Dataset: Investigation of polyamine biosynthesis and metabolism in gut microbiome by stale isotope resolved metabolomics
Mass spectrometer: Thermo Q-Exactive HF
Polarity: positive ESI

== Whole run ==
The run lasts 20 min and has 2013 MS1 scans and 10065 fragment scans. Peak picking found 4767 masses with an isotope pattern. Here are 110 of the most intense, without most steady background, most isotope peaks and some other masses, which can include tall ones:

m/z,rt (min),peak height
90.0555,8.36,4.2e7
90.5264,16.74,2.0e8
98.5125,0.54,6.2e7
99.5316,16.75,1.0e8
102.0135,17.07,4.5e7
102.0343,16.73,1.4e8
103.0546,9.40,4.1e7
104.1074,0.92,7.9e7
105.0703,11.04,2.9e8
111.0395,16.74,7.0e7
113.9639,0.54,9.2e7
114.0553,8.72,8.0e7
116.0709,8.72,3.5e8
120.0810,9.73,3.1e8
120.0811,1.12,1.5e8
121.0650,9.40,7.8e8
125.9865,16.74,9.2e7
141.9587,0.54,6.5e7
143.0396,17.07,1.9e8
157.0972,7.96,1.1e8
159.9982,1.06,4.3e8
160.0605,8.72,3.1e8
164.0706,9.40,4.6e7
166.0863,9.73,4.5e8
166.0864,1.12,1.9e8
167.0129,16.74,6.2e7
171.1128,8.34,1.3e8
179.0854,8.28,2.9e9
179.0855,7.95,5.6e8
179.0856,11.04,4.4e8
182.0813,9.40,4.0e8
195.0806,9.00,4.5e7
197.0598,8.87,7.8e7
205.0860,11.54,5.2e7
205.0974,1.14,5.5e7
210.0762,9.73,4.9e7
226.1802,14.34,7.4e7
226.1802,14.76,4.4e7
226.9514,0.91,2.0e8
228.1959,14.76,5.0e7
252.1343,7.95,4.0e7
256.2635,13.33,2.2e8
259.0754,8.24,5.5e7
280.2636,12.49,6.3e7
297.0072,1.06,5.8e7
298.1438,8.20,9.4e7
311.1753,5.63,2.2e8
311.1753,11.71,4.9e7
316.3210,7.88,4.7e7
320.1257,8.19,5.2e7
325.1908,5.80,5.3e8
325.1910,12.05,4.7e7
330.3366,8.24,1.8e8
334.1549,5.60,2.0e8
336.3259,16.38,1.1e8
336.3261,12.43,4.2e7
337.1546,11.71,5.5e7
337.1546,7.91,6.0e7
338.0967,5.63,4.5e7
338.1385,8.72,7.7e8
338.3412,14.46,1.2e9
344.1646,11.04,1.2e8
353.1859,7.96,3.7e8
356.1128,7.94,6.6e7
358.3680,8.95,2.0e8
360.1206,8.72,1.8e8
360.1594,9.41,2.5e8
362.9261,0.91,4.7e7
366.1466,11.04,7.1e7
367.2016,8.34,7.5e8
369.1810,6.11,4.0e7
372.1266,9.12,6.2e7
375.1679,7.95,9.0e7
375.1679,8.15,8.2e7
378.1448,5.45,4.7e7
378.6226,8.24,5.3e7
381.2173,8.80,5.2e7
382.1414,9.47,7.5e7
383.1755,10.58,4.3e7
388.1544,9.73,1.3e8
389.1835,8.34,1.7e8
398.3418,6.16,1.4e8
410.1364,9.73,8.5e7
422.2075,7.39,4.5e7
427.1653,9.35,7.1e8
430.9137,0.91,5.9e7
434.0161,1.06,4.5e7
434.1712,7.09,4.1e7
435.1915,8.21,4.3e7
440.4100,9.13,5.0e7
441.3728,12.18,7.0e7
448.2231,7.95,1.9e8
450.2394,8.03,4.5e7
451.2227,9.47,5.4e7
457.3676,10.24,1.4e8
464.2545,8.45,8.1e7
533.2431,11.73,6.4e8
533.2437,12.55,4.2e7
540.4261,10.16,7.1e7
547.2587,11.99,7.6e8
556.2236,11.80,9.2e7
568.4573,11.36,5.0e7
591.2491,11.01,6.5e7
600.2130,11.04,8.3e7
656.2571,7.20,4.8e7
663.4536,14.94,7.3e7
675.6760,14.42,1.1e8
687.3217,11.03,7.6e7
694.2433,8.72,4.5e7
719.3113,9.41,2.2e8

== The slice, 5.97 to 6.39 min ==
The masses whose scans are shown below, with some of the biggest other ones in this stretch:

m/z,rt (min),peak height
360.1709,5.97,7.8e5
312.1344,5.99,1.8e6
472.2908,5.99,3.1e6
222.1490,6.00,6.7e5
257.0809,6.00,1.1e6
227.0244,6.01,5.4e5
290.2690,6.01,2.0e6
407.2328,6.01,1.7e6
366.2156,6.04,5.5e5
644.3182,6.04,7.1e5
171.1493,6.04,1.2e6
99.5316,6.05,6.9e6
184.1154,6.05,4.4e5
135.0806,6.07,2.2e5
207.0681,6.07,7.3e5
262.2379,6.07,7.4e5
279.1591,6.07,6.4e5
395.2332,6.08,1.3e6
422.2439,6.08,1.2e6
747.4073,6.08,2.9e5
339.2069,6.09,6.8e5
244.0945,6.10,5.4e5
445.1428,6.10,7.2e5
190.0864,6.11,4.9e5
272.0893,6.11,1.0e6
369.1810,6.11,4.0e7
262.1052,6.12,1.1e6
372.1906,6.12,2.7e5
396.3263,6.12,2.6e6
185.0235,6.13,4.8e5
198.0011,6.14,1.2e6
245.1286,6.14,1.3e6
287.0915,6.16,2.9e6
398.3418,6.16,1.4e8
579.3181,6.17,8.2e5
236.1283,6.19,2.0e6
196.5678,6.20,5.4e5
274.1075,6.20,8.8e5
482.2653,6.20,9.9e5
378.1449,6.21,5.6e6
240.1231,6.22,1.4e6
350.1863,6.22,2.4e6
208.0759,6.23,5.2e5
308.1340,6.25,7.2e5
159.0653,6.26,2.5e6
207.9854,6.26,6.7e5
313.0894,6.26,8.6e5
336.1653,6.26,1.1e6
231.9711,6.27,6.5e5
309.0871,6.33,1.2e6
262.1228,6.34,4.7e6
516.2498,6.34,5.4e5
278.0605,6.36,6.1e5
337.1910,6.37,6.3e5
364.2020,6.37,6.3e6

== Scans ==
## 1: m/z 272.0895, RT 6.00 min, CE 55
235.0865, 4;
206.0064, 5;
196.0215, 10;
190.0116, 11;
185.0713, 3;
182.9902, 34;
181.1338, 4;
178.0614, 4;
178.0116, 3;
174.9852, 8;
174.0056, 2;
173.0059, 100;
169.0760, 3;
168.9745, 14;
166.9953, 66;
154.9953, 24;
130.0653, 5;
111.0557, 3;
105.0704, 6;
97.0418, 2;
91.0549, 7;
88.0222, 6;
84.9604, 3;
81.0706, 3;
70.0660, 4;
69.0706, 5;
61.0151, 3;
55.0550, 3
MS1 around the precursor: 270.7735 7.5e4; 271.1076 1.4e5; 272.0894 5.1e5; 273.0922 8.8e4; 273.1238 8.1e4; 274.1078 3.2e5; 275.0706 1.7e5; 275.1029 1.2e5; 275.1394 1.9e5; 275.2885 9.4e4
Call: By mass alone: 105.0704 C8H9+, 91.0549 C7H7+. No formula scored well. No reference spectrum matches.

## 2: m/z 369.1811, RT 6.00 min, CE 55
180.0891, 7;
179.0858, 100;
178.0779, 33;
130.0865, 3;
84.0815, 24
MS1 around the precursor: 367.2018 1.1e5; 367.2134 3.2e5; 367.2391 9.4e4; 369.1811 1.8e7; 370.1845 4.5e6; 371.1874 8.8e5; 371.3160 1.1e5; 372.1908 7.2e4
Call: C21H25N2O4+; most likely C21H24N2O4 as [M+H]+. No structure assigned. Estimated probability 0.72.
Annotated peaks: m/z 179.0858 C14H11+ (C7H14N2O4 lost) | m/z 178.0779 C14H10+• | m/z 84.0815 C5H10N+

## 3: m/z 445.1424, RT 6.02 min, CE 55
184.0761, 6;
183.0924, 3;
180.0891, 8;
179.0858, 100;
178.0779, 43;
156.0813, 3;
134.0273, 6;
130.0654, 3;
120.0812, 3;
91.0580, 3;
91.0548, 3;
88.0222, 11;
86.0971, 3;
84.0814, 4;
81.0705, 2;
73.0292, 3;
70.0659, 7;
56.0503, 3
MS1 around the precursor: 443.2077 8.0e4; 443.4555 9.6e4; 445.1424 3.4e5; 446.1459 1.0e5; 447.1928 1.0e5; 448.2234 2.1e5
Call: By mass alone: 70.0659 C4H8N+. Tentative formulas, best first: C22H25N2O6S+ 0.16. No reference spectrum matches.

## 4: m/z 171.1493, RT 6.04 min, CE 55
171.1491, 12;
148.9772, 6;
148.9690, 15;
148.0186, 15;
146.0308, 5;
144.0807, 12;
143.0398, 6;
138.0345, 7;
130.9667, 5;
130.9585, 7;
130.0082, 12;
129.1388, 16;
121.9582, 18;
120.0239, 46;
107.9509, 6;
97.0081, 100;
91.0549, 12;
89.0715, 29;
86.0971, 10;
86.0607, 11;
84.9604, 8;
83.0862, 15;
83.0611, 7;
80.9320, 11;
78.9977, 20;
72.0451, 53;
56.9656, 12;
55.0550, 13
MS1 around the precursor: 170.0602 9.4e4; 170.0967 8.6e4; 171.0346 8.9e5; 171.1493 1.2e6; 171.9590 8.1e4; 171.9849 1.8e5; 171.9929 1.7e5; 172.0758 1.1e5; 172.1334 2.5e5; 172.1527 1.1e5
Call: C9H19N2O+; most likely C9H18N2O as [M+H]+. No structure assigned. Some main peaks are unassigned, so the spectrum may be mixed.

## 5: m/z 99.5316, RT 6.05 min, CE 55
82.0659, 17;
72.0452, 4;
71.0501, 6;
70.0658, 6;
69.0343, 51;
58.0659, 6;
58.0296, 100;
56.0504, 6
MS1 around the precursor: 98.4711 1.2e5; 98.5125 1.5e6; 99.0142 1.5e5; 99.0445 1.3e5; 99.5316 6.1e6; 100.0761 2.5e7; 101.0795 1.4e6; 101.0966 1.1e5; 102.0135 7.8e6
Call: No formula scored well. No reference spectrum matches. The spectrum may be mixed.

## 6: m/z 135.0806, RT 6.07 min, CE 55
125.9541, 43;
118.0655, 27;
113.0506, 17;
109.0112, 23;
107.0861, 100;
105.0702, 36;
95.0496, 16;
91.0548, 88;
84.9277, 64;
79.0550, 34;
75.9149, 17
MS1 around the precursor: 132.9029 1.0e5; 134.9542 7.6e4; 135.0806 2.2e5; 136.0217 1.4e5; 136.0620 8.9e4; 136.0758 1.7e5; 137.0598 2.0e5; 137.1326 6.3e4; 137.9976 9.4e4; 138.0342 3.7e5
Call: C9H11O+; most likely C9H10O as [M+H]+. No structure assigned. This scan alone may not settle the call. Estimated probability 0.78.
Annotated peaks: m/z 107.0861 C8H11+ (CO lost) | m/z 105.0702 C8H9+ (CH2O lost) | m/z 95.0496 C6H7O+ (C3H4 lost) | m/z 91.0548 C7H7+ (C2H4O lost) | m/z 79.0550 C6H7+ (C3H4O lost)
Chance of each structure for C9H10O [M+H]+: 2,4-Dimethylbenzaldehyde, Cc1ccc(C=O)c(C)c1: 25% | none of these: 75%

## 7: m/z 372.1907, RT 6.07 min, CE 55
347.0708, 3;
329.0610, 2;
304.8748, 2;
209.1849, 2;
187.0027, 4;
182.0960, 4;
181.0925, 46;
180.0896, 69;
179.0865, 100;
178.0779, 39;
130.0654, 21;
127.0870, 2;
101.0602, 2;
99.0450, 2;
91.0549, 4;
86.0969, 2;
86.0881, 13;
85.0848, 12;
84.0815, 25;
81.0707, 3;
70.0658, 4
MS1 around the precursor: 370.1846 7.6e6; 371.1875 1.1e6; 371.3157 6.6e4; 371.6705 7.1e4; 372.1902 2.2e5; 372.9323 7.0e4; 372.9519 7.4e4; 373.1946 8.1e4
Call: Best ion formula, uncertain: C20H26N3O4+. This ion alone may not settle the call. Estimated probability 0.83.
Annotated peaks: m/z 180.0896 C9H12N2O2+• | m/z 179.0865 C14H11+ (C6H15N3O4 lost) | m/z 178.0779 C14H10+• | m/z 130.0654 C9H8N+ | m/z 84.0815 C5H10N+ | m/z 70.0658 C4H8N+

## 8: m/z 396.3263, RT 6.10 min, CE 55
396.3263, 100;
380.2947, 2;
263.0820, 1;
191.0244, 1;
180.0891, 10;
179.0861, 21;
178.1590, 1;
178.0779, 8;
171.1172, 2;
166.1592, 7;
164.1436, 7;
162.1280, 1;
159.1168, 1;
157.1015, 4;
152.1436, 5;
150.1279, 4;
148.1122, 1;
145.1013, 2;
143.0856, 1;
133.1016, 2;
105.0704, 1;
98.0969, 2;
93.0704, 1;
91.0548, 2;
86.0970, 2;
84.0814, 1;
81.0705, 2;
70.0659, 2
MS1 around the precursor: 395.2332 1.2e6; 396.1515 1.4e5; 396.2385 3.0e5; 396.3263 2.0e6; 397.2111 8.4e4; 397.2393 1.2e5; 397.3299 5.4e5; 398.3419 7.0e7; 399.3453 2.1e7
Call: Best ion formula, uncertain: C27H42NO+. This ion alone may not settle the call. Estimated probability 0.88.
Annotated peaks: m/z 396.3263 C27H42NO+ (precursor) | m/z 179.0861 C14H11+ | m/z 178.1590 C12H20N+ | m/z 178.0779 C14H10+• | m/z 171.1172 C13H15+ | m/z 166.1592 C11H20N+ | m/z 164.1436 C11H18N+ | m/z 162.1280 C11H16N+ | m/z 159.1168 C12H15+ | m/z 157.1015 C12H13+ | m/z 152.1436 C10H18N+ | m/z 150.1279 C10H16N+ | m/z 148.1122 C10H14N+ | m/z 145.1013 C11H13+ | m/z 143.0856 C11H11+ | m/z 133.1016 C10H13+ | m/z 105.0704 C8H9+ | m/z 98.0969 C6H12N+ | m/z 93.0704 C7H9+ | m/z 91.0548 C7H7+ | m/z 86.0970 C5H12N+ | m/z 84.0814 C5H10N+ | m/z 81.0705 C6H9+ | m/z 70.0659 C4H8N+

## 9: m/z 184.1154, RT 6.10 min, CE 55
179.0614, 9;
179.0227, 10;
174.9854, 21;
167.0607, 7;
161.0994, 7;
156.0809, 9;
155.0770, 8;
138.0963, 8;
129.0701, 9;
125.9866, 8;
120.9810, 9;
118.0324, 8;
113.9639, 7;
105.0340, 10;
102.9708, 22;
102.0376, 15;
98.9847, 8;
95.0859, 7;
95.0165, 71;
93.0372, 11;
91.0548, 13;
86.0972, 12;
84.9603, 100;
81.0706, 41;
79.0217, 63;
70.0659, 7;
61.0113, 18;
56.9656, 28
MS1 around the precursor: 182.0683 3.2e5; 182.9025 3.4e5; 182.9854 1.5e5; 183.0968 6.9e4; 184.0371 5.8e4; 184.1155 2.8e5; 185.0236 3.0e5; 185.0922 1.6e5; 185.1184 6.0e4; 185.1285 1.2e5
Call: By mass alone: 95.0859 C7H11+, 86.0972 C5H12N+, 81.0706 C6H9+, 70.0659 C4H8N+. No formula scored well. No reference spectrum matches.

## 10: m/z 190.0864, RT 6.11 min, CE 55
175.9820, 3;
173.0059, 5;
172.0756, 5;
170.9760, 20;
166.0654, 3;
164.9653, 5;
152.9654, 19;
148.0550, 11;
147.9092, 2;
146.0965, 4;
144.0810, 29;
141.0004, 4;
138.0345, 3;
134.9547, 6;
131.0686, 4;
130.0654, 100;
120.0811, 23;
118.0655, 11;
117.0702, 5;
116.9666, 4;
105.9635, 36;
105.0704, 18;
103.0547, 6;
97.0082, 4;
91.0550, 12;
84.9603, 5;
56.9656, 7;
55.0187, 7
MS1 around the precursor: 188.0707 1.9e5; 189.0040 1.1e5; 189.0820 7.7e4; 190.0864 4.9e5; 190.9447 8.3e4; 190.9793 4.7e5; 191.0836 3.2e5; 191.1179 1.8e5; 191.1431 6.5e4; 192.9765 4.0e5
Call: Ion formula C11H12NO2+; adduct and structure open. Possibly formed in the source. Estimated probability 1.00.
Annotated peaks: m/z 172.0756 C11H10NO+ (H2O lost) | m/z 144.0810 C10H10N+ (CH2O2 lost) | m/z 130.0654 C9H8N+ (C2H4O2 lost) | m/z 120.0811 C8H10N+ (C3H2O2 lost) | m/z 118.0655 C8H8N+ (C3H4O2 lost) | m/z 117.0702 C9H9+ (C2H3NO2 lost) | m/z 105.0704 C8H9+ (C3H3NO2 lost) | m/z 103.0547 C8H7+ (C3H5NO2 lost) | m/z 91.0550 C7H7+ (C4H5NO2 lost) | m/z 55.0187 C3H3O+ (C8H9NO lost)

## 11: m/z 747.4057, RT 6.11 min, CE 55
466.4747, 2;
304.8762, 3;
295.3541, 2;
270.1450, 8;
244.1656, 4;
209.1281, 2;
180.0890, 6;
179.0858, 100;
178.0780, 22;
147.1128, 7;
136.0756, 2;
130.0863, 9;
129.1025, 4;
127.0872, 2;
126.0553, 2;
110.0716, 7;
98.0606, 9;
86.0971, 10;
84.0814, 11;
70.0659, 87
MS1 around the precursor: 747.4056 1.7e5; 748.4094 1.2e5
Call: By mass alone: 130.0863 C6H12NO2+, 110.0716 C5H8N3+, 98.0606 C5H8NO+, 86.0971 C5H12N+, 84.0814 C5H10N+, 70.0659 C4H8N+. Possible markers: 70.0659 (proline immonium). No formula scored well. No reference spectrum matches.

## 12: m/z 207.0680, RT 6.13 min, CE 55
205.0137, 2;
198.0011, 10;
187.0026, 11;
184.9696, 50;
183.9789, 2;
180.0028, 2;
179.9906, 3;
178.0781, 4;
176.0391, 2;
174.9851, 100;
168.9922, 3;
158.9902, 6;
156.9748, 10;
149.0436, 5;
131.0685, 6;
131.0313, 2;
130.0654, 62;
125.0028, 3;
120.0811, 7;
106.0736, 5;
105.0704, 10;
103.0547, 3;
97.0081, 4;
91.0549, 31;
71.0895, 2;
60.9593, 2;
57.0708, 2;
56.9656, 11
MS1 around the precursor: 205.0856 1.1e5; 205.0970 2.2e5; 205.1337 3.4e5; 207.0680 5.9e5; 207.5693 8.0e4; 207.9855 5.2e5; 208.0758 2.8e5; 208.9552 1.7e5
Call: By mass alone: 130.0654 C9H8N+, 120.0811 C8H10N+, 105.0704 C8H9+, 91.0549 C7H7+. Possible markers: 130.0654 (indole methylene), 91.0549 (benzyl or tropylium). No formula scored well. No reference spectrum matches.

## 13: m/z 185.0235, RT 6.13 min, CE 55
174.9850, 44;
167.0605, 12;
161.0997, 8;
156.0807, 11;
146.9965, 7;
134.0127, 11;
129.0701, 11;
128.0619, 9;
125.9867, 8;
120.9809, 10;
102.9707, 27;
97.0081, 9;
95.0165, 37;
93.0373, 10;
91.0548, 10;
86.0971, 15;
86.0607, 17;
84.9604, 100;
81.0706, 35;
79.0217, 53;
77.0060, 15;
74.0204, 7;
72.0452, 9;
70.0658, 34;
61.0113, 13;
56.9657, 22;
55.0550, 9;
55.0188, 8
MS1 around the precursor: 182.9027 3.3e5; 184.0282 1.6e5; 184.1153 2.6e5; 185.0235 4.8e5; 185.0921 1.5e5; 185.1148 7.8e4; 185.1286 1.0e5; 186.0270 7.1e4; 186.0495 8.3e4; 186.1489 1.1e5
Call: No formula scored well. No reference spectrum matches.

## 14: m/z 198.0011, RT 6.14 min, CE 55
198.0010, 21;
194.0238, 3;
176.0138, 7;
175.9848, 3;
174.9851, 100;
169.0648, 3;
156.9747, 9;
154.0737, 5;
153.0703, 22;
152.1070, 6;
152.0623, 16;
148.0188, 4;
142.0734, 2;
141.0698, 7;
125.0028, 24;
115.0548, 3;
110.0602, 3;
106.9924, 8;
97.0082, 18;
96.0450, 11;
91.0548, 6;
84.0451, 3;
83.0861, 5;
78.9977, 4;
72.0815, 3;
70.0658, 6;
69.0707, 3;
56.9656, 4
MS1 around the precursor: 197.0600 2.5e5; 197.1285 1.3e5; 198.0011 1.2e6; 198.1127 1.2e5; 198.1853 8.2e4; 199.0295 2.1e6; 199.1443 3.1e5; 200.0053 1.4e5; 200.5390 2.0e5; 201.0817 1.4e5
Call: Reads as calcium adduct ion (CaC5H8N3OS+). Estimated probability 0.57.

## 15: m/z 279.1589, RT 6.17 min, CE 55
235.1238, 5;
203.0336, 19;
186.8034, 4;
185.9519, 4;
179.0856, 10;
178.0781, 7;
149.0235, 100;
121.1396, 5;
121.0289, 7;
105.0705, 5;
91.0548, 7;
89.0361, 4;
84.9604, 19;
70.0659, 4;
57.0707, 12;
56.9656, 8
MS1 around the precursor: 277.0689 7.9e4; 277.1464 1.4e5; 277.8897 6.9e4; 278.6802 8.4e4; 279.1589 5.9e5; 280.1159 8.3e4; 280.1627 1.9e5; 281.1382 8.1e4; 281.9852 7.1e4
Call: C16H23O4+; most likely C16H22O4 as [M+H]+. No structure assigned. Estimated probability 0.84. Class: Benzene and substituted derivatives.
Annotated peaks: m/z 179.0856 C14H11+ | m/z 149.0235 C8H5O3+ (C8H18O lost) | m/z 121.0289 C7H5O2+ (C9H18O2 lost) | m/z 105.0705 C8H9+ (C8H14O4 lost) | m/z 91.0548 C7H7+ (C9H16O4 lost) | m/z 57.0707 C4H9+
Chance of each structure for C16H22O4 [M+H]+: Dibutyl phthalate, CCCCOC(=O)c1ccccc1C(=O)OCCCC: 39% | O=C1CCC2(CC1)OOC1(O2)C2CC3CC(C2)CC1C3: 21% | Diisobutyl phthalate, CC(C)COC(=O)c1ccccc1C(=O)OCC(C)C: 13% | none of these: 27%

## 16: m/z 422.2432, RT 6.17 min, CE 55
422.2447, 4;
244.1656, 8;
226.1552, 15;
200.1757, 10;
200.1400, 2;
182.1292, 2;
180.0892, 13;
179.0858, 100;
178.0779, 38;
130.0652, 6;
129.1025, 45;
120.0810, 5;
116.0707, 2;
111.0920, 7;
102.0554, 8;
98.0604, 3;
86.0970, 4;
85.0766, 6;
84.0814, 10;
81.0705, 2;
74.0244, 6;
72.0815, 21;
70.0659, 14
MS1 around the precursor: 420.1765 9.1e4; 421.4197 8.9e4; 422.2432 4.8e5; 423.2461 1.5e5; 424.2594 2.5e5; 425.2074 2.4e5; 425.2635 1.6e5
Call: By mass alone: 130.0652 C9H8N+, 129.1025 C6H13N2O+, 111.0920 C6H11N2+, 102.0554 C4H8NO2+, 85.0766 C4H9N2+, 84.0814 C5H10N+, 74.0244 C2H4NO2+, 72.0815 C4H10N+, 70.0659 C4H8N+. No formula scored well. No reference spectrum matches.

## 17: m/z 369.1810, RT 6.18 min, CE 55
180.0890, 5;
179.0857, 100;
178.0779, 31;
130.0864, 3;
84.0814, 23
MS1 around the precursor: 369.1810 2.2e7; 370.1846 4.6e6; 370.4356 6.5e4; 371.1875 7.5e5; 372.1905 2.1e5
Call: C21H25N2O4+; most likely C21H24N2O4 as [M+H]+. No structure assigned. Estimated probability 0.72. Class: Fluorenes.
Annotated peaks: m/z 179.0857 C14H11+ (C7H14N2O4 lost) | m/z 178.0779 C14H10+• | m/z 84.0814 C5H10N+

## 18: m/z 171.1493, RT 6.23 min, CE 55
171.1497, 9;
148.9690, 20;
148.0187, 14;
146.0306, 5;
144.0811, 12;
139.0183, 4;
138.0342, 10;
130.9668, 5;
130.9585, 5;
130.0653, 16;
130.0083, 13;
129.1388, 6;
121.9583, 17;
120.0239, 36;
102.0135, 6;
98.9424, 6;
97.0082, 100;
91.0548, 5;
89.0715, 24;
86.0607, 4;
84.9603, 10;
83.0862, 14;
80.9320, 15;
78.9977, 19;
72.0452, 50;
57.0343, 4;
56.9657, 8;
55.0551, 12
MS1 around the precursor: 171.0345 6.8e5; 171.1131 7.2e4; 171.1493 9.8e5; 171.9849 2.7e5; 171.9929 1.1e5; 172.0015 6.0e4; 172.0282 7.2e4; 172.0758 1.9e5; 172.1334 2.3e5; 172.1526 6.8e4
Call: C9H19N2O+; most likely C9H18N2O as [M+H]+. No structure assigned. Some main peaks are unassigned, so the spectrum may be mixed.

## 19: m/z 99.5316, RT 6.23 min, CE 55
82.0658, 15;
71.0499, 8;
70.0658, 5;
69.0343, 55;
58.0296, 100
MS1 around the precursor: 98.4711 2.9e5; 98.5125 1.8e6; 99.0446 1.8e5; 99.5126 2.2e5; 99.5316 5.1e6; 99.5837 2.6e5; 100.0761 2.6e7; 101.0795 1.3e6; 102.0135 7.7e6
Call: No formula scored well. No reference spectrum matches. The spectrum may be mixed.

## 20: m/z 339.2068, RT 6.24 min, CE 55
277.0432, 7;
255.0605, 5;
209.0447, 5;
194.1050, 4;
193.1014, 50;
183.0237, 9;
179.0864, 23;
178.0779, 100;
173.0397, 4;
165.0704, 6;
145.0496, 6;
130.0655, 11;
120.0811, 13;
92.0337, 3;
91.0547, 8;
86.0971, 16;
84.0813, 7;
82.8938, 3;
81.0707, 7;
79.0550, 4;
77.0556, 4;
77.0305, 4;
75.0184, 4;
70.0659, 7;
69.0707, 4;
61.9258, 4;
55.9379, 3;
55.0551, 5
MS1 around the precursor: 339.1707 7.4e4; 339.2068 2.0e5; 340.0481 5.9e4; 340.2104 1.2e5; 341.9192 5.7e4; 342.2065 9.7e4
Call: By mass alone: 130.0655 C9H8N+, 120.0811 C8H10N+, 91.0547 C7H7+, 86.0971 C5H12N+, 84.0813 C5H10N+, 81.0707 C6H9+, 70.0659 C4H8N+. Possible markers: 86.0971 (leucine or isoleucine immonium). No formula scored well. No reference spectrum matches.

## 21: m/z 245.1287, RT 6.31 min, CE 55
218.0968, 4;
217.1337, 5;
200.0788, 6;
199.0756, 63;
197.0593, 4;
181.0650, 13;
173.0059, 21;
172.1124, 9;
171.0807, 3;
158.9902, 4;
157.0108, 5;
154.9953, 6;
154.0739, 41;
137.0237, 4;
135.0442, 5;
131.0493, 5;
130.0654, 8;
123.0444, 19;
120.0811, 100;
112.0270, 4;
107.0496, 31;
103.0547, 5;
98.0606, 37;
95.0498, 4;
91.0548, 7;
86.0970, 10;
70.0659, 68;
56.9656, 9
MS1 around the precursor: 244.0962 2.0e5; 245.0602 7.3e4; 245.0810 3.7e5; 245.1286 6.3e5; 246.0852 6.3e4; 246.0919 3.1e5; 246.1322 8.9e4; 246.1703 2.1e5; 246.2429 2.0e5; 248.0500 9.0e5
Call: Likely cyclo(L-Phe-D-Pro), O=C1NC(Cc2ccccc2)C(=O)N2CCCC12 or a close isomer (C14H16N2O2, [M+H]+). Estimated probability 0.78. Class: Carboxylic acids and derivatives.
Annotated peaks: m/z 217.1337 C13H17N2O+ (CO lost) | m/z 199.0756 C13H11O2+ (CH6N2 lost) | m/z 181.0650 C13H9O+ | m/z 172.1124 C12H14N+ (C2H3NO2 lost) | m/z 154.0739 C7H10N2O2+• | m/z 135.0442 C8H7O2+ (C6H10N2 lost) | m/z 131.0493 C9H7O+ (C5H10N2O lost) | m/z 130.0654 C9H8N+ (C5H9NO2 lost) | m/z 123.0444 C7H7O2+ (C7H10N2 lost) | m/z 120.0811 C8H10N+ (C6H7NO2 lost) | m/z 107.0496 C7H7O+ (C7H10N2O lost) | m/z 103.0547 C8H7+ (C6H10N2O2 lost) | m/z 98.0606 C5H8NO+ (C9H9NO lost) | m/z 91.0548 C7H7+ (C7H10N2O2 lost) | m/z 86.0970 C5H12N+ (C9H5NO2 lost) | m/z 70.0659 C4H8N+ (C10H9NO2 lost)

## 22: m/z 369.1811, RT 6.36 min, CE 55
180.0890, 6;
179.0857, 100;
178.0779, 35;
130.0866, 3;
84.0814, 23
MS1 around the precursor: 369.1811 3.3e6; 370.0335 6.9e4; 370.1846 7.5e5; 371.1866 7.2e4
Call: C21H25N2O4+; most likely C21H24N2O4 as [M+H]+. No structure assigned. Estimated probability 0.72. Class: Fluorenes.
Annotated peaks: m/z 179.0857 C14H11+ (C7H14N2O4 lost) | m/z 178.0779 C14H10+• | m/z 84.0814 C5H10N+

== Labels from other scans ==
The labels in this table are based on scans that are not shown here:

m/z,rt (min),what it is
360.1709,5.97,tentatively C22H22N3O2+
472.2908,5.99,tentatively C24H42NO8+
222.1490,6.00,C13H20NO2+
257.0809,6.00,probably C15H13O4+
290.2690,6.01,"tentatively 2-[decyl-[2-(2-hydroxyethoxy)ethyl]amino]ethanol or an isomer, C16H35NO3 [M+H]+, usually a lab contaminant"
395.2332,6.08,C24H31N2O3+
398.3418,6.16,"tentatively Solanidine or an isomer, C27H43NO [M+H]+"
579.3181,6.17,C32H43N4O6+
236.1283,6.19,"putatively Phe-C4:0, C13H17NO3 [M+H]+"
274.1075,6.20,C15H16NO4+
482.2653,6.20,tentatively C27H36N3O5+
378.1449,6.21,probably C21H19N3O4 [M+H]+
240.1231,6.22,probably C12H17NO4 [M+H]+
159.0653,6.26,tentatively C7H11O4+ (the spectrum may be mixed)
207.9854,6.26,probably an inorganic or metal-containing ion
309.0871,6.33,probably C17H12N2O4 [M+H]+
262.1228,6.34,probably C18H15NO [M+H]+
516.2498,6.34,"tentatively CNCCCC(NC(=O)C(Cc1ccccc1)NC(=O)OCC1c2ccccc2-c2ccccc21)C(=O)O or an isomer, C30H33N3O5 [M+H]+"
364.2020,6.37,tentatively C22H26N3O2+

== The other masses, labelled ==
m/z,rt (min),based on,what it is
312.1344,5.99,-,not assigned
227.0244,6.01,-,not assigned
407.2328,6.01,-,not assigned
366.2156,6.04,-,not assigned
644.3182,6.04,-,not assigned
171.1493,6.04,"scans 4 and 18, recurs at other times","probably C9H18N2O [M+H]+ (the spectrum may be mixed) (perhaps background, or a peak's tail)"
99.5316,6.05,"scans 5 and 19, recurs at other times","not assigned (perhaps background, or a peak's tail)"
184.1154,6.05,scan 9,not assigned
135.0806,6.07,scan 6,probably C9H10O [M+H]+
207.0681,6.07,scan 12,not assigned
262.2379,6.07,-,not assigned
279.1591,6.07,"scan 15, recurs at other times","probably C16H22O4 [M+H]+ (perhaps background, or a peak's tail)"
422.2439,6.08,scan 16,not assigned
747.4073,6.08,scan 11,not assigned
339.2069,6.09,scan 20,not assigned
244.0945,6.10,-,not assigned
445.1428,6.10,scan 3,not assigned
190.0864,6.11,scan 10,C11H12NO2+
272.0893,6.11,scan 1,not assigned
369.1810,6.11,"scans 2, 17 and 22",probably C21H24N2O4 [M+H]+
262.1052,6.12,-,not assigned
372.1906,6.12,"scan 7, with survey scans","probably an isotope peak of 369.1810, and not the ion that its scan alone suggests"
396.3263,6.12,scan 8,tentatively C27H42NO+
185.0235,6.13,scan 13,not assigned
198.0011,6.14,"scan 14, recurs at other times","probably a calcium adduct ion (perhaps background, or a peak's tail)"
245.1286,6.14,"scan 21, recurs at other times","likely cyclo(L-Phe-D-Pro) or an isomer, C14H16N2O2 [M+H]+ (perhaps background, or a peak's tail)"
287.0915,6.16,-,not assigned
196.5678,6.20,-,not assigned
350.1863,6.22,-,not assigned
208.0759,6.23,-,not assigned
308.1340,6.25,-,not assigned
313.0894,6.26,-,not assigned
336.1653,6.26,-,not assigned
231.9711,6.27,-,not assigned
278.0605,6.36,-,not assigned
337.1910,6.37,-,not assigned